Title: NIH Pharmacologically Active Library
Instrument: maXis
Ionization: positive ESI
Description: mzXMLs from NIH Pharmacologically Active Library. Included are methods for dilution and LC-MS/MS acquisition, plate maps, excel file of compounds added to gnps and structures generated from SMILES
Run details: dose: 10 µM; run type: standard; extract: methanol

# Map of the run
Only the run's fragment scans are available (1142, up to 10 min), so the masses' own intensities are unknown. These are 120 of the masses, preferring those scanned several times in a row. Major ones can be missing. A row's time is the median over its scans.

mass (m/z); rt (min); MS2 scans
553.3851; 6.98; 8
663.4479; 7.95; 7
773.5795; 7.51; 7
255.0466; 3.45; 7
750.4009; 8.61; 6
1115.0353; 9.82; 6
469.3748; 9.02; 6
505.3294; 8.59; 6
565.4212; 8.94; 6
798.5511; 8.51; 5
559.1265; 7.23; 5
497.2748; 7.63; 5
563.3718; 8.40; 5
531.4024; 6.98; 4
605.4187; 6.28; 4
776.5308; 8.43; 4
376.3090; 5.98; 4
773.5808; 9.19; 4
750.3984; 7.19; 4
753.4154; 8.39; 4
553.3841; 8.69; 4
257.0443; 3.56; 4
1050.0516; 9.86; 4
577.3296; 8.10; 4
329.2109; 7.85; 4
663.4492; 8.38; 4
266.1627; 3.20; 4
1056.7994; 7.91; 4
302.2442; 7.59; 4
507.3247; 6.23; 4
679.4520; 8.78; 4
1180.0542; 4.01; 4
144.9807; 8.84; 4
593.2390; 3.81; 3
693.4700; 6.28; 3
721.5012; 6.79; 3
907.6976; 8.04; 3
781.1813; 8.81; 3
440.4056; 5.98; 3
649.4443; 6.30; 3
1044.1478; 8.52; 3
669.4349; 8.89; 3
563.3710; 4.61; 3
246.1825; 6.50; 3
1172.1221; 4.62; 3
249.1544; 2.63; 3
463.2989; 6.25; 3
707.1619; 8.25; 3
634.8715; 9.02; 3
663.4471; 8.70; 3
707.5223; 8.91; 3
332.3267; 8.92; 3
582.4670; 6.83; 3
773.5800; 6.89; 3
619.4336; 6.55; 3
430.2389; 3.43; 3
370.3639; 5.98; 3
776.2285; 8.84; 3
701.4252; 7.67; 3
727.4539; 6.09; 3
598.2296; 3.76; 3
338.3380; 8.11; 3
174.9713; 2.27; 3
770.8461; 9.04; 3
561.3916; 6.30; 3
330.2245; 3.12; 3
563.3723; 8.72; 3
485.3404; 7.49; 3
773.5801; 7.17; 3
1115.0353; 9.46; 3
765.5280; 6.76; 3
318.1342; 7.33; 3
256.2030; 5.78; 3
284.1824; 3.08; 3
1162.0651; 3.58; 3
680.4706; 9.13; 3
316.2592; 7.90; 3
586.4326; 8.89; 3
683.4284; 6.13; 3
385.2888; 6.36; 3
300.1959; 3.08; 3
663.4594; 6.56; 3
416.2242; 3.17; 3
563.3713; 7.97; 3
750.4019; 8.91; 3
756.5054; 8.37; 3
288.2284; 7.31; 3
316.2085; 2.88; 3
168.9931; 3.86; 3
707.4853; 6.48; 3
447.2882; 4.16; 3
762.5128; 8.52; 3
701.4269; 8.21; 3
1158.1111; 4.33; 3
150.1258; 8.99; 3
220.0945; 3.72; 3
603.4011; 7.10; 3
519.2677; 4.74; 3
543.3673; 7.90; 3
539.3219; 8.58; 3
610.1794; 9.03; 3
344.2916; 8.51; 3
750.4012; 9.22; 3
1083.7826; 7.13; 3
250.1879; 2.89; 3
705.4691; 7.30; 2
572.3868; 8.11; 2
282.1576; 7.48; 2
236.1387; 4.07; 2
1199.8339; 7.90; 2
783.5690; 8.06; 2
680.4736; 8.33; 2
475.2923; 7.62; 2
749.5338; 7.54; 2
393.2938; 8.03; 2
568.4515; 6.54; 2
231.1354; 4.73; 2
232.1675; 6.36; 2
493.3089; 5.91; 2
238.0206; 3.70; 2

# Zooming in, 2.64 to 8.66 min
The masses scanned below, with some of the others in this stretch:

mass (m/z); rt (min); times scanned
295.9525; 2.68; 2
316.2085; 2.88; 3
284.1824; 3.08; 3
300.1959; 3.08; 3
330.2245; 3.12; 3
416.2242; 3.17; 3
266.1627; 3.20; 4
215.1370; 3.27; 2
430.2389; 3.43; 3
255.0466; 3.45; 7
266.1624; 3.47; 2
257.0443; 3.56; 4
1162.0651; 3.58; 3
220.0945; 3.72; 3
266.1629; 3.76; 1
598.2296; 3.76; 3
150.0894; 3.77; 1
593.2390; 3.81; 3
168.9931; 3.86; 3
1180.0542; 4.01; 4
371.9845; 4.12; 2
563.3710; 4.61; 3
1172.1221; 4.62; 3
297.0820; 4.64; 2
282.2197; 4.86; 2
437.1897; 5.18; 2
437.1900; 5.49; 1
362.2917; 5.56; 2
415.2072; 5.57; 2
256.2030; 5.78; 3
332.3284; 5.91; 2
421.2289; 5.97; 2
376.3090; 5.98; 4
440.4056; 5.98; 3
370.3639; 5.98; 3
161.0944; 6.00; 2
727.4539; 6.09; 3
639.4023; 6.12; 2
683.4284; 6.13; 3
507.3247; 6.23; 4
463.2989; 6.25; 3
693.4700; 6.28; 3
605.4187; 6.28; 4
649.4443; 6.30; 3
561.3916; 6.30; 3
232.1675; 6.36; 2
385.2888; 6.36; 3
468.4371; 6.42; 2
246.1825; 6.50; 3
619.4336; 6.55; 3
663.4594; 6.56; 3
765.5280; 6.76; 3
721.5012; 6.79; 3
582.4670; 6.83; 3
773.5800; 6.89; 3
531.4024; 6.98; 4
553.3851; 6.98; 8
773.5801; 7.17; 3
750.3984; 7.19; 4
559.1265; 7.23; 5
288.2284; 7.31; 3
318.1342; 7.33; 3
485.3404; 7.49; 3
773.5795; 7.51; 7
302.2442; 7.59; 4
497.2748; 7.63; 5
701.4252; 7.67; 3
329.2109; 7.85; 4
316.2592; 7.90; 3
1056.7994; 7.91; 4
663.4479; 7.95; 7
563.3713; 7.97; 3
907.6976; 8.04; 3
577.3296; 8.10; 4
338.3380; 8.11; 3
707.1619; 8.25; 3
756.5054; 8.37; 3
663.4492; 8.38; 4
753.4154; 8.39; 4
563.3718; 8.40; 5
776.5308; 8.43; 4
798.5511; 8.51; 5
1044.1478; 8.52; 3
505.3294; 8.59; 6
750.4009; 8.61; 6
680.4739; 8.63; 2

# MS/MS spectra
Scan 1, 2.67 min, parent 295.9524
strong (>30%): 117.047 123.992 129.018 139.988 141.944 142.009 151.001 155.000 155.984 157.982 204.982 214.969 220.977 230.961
Tentative composition C7H7ClN3O4S2+.
Fragment ions:
  129.018: C5H5O4+
  139.988: C6H3ClNO+
  155.000: C6H4ClN2O+
  204.982: C6H6ClN2O2S+
  214.969: C7H4ClN2O2S+
  220.977: C6H6ClN2O3S+
  230.961: C7H4ClN2O3S+

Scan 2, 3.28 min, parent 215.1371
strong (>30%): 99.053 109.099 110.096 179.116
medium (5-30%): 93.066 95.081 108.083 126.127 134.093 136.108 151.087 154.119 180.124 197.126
Tentatively Dethiobiotin, CC1NC(=O)NC1CCCCCC(=O)O (C10H18N2O3, [M+H]+).
Fragment ions:
  93.066: C2H9N2O2+
  99.053: C4H7N2O+
  109.099: C8H13+
  110.096: C7H12N+
  126.127: C8H16N+
  151.087: C8H11N2O+
  179.116: C10H15N2O+
  197.126: C10H17N2O2+
Candidates for C10H18N2O3 [M+H]+, with the chance of each:
  Dethiobiotin, CC1NC(=O)NC1CCCCCC(=O)O (61%)
  none of these (39%)

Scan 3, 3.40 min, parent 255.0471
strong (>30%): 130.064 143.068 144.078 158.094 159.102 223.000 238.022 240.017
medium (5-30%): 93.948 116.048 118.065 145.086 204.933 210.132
C11H16BrN2+; most likely C11H15BrN2 as [M+H]+. No structure assigned. Some main peaks are unassigned, so the spectrum may be mixed.

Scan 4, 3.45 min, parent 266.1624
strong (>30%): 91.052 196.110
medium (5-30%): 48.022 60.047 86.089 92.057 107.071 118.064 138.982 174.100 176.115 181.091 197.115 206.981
[M+H]+ of C17H19N3; a weak lead is antazoline, c1ccc(CN(CC2=NCCN2)c2ccccc2)cc1 or something close to it.
Fragment ions:
  91.052: C7H7+
  118.064: C8H8N+
  196.110: C14H14N+
Candidates for C17H19N3 [M+H]+, with the chance of each:
  antazoline, c1ccc(CN(CC2=NCCN2)c2ccccc2)cc1 (34%)
  none of these (66%)

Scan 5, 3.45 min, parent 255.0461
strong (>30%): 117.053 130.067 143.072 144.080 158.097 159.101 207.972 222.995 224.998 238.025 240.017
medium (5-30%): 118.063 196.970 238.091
Tentative composition C11H16BrN2+. Some main peaks are unassigned, so the spectrum may be mixed.

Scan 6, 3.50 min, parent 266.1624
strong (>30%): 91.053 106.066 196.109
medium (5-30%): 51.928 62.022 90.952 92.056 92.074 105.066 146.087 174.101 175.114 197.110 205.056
Tentatively antazoline, c1ccc(CN(CC2=NCCN2)c2ccccc2)cc1 (C17H19N3, [M+H]+).
Fragment ions:
  91.053: C7H7+
  106.066: C7H8N+
  174.101: C10H12N3+
  196.109: C14H14N+
Candidates for C17H19N3 [M+H]+, with the chance of each:
  antazoline, c1ccc(CN(CC2=NCCN2)c2ccccc2)cc1 (61%)
  none of these (39%)

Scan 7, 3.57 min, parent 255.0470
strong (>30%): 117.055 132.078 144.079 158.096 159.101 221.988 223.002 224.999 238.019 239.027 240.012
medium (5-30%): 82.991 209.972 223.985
Tentative composition C11H16BrN2+. Some main peaks are unassigned, so the spectrum may be mixed.

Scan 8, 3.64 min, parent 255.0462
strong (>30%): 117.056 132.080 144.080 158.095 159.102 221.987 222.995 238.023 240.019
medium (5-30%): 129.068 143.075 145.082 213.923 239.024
Tentative composition C11H16BrN2+. Some main peaks are unassigned, so the spectrum may be mixed.

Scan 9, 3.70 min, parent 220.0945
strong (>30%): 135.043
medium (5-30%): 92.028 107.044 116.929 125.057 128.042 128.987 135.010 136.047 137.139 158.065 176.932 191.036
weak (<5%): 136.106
Tentative composition C12H14NO3+. Some main peaks are unassigned, so the spectrum may be mixed.

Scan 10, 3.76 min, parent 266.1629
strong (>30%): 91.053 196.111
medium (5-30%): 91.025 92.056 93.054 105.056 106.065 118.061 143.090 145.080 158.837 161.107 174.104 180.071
C17H19N3, seen as [M+H]+; assigned to antazoline, c1ccc(CN(CC2=NCCN2)c2ccccc2)cc1.
Fragment ions:
  91.053: C7H7+ benzyl/tropylium
  106.065: C7H8N+
  161.107: C10H13N2+
  174.104: C10H12N3+
  196.111: C14H14N+
Candidates for C17H19N3 [M+H]+, with the chance of each:
  antazoline, c1ccc(CN(CC2=NCCN2)c2ccccc2)cc1 (100%)
  none of these (0%)

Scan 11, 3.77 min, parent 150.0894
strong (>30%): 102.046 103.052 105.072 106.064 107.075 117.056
Tentatively N-(2,4-Dimethylphenyl)formamide, Cc1ccc(NC=O)c(C)c1 (C9H11NO, [M+H]+).
Fragment ions:
  106.064: C7H8N+

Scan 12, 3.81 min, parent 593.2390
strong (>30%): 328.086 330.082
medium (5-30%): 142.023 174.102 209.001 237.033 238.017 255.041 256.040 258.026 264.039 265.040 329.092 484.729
Tentative composition C32H34N4NaO6+. This ion alone may not settle the call.
Fragment ions:
  330.082: C17H13N3NaO3+

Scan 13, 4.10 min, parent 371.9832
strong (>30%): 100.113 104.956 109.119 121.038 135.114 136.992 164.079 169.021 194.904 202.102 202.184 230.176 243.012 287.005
Tentatively Lornoxicam, CN1C(C(=O)Nc2ccccn2)=C(O)c2sc(Cl)cc2S1(=O)=O (C13H10ClN3O4S2, [M+H]+).

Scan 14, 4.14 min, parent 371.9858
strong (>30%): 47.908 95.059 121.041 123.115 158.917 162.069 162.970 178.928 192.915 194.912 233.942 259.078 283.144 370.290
Ion formula C13H11ClN3O4S2+; adduct and structure open. Some main peaks are unassigned, so the spectrum may be mixed.

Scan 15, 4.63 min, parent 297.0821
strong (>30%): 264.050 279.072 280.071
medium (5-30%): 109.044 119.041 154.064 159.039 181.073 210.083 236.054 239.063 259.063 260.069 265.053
C14H11F3N2O2, seen as [M+H]+; assigned to Flunixin, Cc1c(Nc2ncccc2C(=O)O)cccc1C(F)(F)F. Likely class: Benzene and substituted derivatives.
Fragment ions:
  109.044: C7H6F+
  119.041: C4H5F2N2+
  159.039: C3H6F3N2O2+
  239.063: C11H9F2N2O2+
  279.072: C14H10F3N2O+
Candidates for C14H11F3N2O2 [M+H]+, with the chance of each:
  Flunixin, Cc1c(Nc2ncccc2C(=O)O)cccc1C(F)(F)F (100%)
  none of these (0%)

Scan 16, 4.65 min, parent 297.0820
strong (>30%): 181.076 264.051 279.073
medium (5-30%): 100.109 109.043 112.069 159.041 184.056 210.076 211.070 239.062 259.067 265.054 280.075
C14H11F3N2O2, seen as [M+H]+; assigned to Flunixin, Cc1c(Nc2ncccc2C(=O)O)cccc1C(F)(F)F.
Fragment ions:
  109.043: C7H6F+
  159.041: C8H6F3+
  239.062: C11H9F2N2O2+
  265.054: C13H8F3N2O+
  279.073: C14H10F3N2O+
Candidates for C14H11F3N2O2 [M+H]+, with the chance of each:
  Flunixin, Cc1c(Nc2ncccc2C(=O)O)cccc1C(F)(F)F (100%)
  none of these (0%)

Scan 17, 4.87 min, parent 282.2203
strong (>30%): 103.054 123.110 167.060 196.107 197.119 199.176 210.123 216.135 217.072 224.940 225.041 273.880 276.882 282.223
Tentative composition C20H28N+. This scan alone may not settle the call. Some main peaks are unassigned, so the spectrum may be mixed.

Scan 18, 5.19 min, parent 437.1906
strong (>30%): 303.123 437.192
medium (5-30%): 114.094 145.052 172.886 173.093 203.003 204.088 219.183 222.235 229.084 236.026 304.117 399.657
Tentative composition C24H30NaO6+. This ion alone may not settle the call.

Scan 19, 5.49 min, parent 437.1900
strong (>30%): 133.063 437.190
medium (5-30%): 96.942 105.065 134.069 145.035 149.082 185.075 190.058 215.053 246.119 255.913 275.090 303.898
Tentative composition C24H30NaO6+. This ion alone may not settle the call. Some main peaks are unassigned, so the spectrum may be mixed.

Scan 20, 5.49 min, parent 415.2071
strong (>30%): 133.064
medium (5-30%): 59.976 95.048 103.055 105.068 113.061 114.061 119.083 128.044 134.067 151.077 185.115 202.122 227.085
Tentative composition C26H27N2O3+. This scan alone may not settle the call.
Fragment ions:
  95.048: C6H7O+
  103.055: C8H7+
  105.068: C8H9+
  113.061: C6H9O2+
  133.064: C9H9O+
  185.115: C10H17O3+
  202.122: C13H16NO+
  227.085: C18H11+

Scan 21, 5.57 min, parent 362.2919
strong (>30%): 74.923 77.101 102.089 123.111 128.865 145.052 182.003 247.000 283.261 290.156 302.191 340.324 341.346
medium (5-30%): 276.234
Tentative composition C19H40NO5+. This scan alone may not settle the call. Some main peaks are unassigned, so the spectrum may be mixed.

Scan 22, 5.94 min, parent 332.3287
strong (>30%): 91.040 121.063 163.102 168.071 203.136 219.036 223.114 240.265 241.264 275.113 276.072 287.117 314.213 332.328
Tentative composition C23H42N+. This scan alone may not settle the call. Some main peaks are unassigned, so the spectrum may be mixed.

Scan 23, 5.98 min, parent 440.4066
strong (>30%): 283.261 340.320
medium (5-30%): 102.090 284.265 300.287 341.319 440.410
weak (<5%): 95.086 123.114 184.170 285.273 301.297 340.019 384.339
C27H54NO3+; most likely C27H53NO3 as [M+H]+. No structure assigned. Likely class: Fatty Acyls.
Fragment ions:
  102.090: C5H12NO+
  283.261: C18H35O2+
  300.287: C18H38NO2+
  340.320: C21H42NO2+
  341.319: C25H41+
  440.410: C27H54NO3+ precursor
Candidates for C27H53NO3 [M+H]+, with the chance of each:
  CCCCCCCCCCCCCCCC(=O)OCCN1C(C)(C)CC(O)CC1(C)C (in silico) (21%)
  none of these (79%)

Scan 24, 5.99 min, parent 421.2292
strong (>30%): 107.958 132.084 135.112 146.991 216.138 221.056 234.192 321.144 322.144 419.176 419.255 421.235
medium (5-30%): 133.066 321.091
Tentatively Tri(butoxyethyl)phosphate, CCCCOCCOP(=O)(OCCOCCCC)OCCOCCCC (C18H39O7P, [M+Na]+). Some main peaks are unassigned, so the spectrum may be mixed.

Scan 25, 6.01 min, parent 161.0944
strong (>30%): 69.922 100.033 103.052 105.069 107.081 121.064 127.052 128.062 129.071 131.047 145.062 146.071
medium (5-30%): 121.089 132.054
Tentative composition C11H13O+.
Fragment ions:
  105.069: C8H9+
  121.064: C8H9O+
  127.052: C10H7+
  129.071: C10H9+
  131.047: C9H7O+

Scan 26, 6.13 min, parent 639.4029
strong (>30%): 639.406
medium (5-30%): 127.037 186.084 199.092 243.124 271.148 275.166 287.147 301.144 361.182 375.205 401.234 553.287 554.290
Tentatively Nonoxynol-9, CCCCCCCCCc1ccc(OCCOCCOCCOCCOCCOCCOCCOCCOCCO)cc1 (C33H60O10, [M+Na]+).
Fragment ions:
  127.037: C4H8NaO3+
  199.092: C8H16NaO4+
  243.124: C12H19O5+
  275.166: C17H23O3+
  401.234: C17H37O10+
  639.406: C33H60NaO10+ precursor
Candidates for C33H60O10 [M+Na]+, with the chance of each:
  Nonoxynol-9, CCCCCCCCCc1ccc(OCCOCCOCCOCCOCCOCCOCCOCCOCCO)cc1 (61%)
  none of these (39%)

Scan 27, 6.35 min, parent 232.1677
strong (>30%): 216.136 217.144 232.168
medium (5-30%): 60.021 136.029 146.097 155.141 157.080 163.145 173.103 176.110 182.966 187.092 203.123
Tentative composition C15H22NO+. This scan alone may not settle the call.

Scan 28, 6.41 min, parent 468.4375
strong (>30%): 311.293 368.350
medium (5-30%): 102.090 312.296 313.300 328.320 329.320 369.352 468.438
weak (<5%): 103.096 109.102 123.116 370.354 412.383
[M+H]+ of C29H57NO3; a weak lead is CCCCCCCCCCCCCCCCCC(=O)OCCN1C(C)(C)CC(O)CC1(C)C or something close to it.
Fragment ions:
  102.090: C5H12NO+
  109.102: C8H13+
  123.116: C9H15+
  311.293: C20H39O2+
  328.320: C20H42NO2+
  368.350: C23H46NO2+
  468.438: C29H58NO3+ precursor

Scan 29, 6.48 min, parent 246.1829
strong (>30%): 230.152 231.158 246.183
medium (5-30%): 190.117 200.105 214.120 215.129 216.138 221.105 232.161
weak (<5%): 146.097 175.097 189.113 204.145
C16H24NO+; most likely C16H23NO as [M+H]+. No structure assigned.
Fragment ions:
  216.138: C14H18NO+
  230.152: C15H20NO+
  246.183: C16H24NO+ precursor

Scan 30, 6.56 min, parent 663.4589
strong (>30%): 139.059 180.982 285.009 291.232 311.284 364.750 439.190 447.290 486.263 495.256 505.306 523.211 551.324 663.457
Tentative composition C42H64O4P+. This scan alone may not settle the call. Some main peaks are unassigned, so the spectrum may be mixed.

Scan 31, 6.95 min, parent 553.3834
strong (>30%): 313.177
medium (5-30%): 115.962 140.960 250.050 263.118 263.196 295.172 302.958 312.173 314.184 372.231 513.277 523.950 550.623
Tentative composition C33H54NaO5+. This scan alone may not settle the call. Some main peaks are unassigned, so the spectrum may be mixed.

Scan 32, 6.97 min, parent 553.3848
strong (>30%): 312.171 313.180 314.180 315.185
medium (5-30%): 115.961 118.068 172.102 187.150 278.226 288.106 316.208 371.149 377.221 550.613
Tentative composition C33H54NaO5+. This scan alone may not settle the call. Some main peaks are unassigned, so the spectrum may be mixed.

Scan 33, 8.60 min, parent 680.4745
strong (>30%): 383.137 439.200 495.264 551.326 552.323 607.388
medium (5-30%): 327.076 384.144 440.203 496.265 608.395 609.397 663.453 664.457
Ion formula C42H67NO4P+; adduct and structure open. Likely class: Organic phosphoric acids and derivatives.
Fragment ions:
  383.137: C22H24O4P+
  439.200: C26H32O4P+
  495.264: C30H40O4P+
  551.326: C34H48O4P+
  552.323: C33H47NO4P+
  607.388: C38H56O4P+
  663.453: C42H64O4P+

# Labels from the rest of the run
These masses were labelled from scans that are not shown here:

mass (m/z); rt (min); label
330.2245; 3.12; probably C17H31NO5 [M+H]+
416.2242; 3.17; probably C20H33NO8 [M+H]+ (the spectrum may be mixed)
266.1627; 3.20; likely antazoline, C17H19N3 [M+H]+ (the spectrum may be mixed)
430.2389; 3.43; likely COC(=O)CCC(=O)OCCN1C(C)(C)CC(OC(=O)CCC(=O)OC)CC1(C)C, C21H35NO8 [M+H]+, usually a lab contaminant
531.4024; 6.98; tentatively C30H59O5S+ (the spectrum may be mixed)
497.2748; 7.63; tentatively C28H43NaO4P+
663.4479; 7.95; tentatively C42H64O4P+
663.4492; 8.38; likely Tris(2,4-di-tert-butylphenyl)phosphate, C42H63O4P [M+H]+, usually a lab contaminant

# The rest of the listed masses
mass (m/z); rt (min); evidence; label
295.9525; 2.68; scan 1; tentatively C7H7ClN3O4S2+
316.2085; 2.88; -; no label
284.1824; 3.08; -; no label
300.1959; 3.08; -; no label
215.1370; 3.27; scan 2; tentatively Dethiobiotin, C10H18N2O3 [M+H]+
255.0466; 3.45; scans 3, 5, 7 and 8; probably C11H15BrN2 [M+H]+ (the spectrum may be mixed)
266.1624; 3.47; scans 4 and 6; tentatively antazoline or an isomer, C17H19N3 [M+H]+
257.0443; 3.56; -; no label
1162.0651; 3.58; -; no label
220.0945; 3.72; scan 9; tentatively C12H14NO3+ (the spectrum may be mixed)
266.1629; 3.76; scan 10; antazoline, C17H19N3 [M+H]+
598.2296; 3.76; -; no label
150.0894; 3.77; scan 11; tentatively N-(2,4-Dimethylphenyl)formamide, C9H11NO [M+H]+
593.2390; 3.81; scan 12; tentatively C32H34N4NaO6+
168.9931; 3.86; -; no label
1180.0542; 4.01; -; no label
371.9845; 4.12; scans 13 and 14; tentatively Lornoxicam, C13H10ClN3O4S2 [M+H]+
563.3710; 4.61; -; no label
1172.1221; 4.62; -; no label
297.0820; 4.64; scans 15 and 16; Flunixin, C14H11F3N2O2 [M+H]+
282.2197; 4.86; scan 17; tentatively C20H28N+ (the spectrum may be mixed)
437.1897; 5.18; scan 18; tentatively C24H30NaO6+
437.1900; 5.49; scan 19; tentatively C24H30NaO6+ (the spectrum may be mixed)
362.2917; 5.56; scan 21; tentatively C19H40NO5+ (the spectrum may be mixed)
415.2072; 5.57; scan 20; tentatively C26H27N2O3+
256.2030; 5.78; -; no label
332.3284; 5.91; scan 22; tentatively C23H42N+ (the spectrum may be mixed)
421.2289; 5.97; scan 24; tentatively Tri(butoxyethyl)phosphate, C18H39O7P [M+Na]+ (the spectrum may be mixed), usually a lab contaminant
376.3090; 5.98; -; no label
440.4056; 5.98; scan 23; probably C27H53NO3 [M+H]+
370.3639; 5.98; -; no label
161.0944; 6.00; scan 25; tentatively C11H13O+
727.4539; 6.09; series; probably an ethoxylated polymer, one of a series 44.026 Da apart in neutral mass
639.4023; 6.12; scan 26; tentatively Nonoxynol-9, C33H60O10 [M+Na]+, usually a lab contaminant
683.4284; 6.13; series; probably an ethoxylated polymer, one of a series 44.026 Da apart in neutral mass
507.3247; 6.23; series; probably an ethoxylated polymer, one of a series 44.026 Da apart in neutral mass
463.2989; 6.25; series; probably an ethoxylated polymer, one of a series 44.026 Da apart in neutral mass
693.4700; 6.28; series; probably an ethoxylated polymer, one of a series 44.026 Da apart in neutral mass
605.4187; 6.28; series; probably an ethoxylated polymer, one of a series 44.026 Da apart in neutral mass
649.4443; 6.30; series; probably an ethoxylated polymer, one of a series 44.026 Da apart in neutral mass
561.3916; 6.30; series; probably an ethoxylated polymer, one of a series 44.026 Da apart in neutral mass
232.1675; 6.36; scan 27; tentatively C15H22NO+
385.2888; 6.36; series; probably an ethoxylated polymer, one of a series 44.026 Da apart in neutral mass
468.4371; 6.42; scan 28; tentatively CCCCCCCCCCCCCCCCCC(=O)OCCN1C(C)(C)CC(O)CC1(C)C or an isomer, C29H57NO3 [M+H]+, usually a lab contaminant
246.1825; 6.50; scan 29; probably C16H23NO [M+H]+
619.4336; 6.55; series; probably an ethoxylated polymer, one of a series 44.026 Da apart in neutral mass
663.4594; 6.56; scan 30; tentatively C42H64O4P+ (the spectrum may be mixed), in a PEG-type series, so probably a contaminant
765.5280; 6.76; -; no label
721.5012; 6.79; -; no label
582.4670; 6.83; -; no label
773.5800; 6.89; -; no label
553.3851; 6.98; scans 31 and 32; tentatively C33H54NaO5+ (the spectrum may be mixed)
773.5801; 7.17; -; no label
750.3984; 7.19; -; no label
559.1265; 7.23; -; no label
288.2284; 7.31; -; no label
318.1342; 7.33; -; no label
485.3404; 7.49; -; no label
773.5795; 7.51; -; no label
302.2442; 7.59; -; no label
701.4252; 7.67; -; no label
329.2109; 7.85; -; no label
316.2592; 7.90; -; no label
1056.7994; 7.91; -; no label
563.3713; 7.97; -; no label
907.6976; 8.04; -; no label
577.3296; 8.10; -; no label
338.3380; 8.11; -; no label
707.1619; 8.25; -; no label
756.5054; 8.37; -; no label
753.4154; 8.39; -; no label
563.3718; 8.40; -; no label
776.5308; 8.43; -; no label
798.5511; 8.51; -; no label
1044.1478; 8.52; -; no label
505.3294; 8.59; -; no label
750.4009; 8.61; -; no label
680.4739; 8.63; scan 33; C42H67NO4P+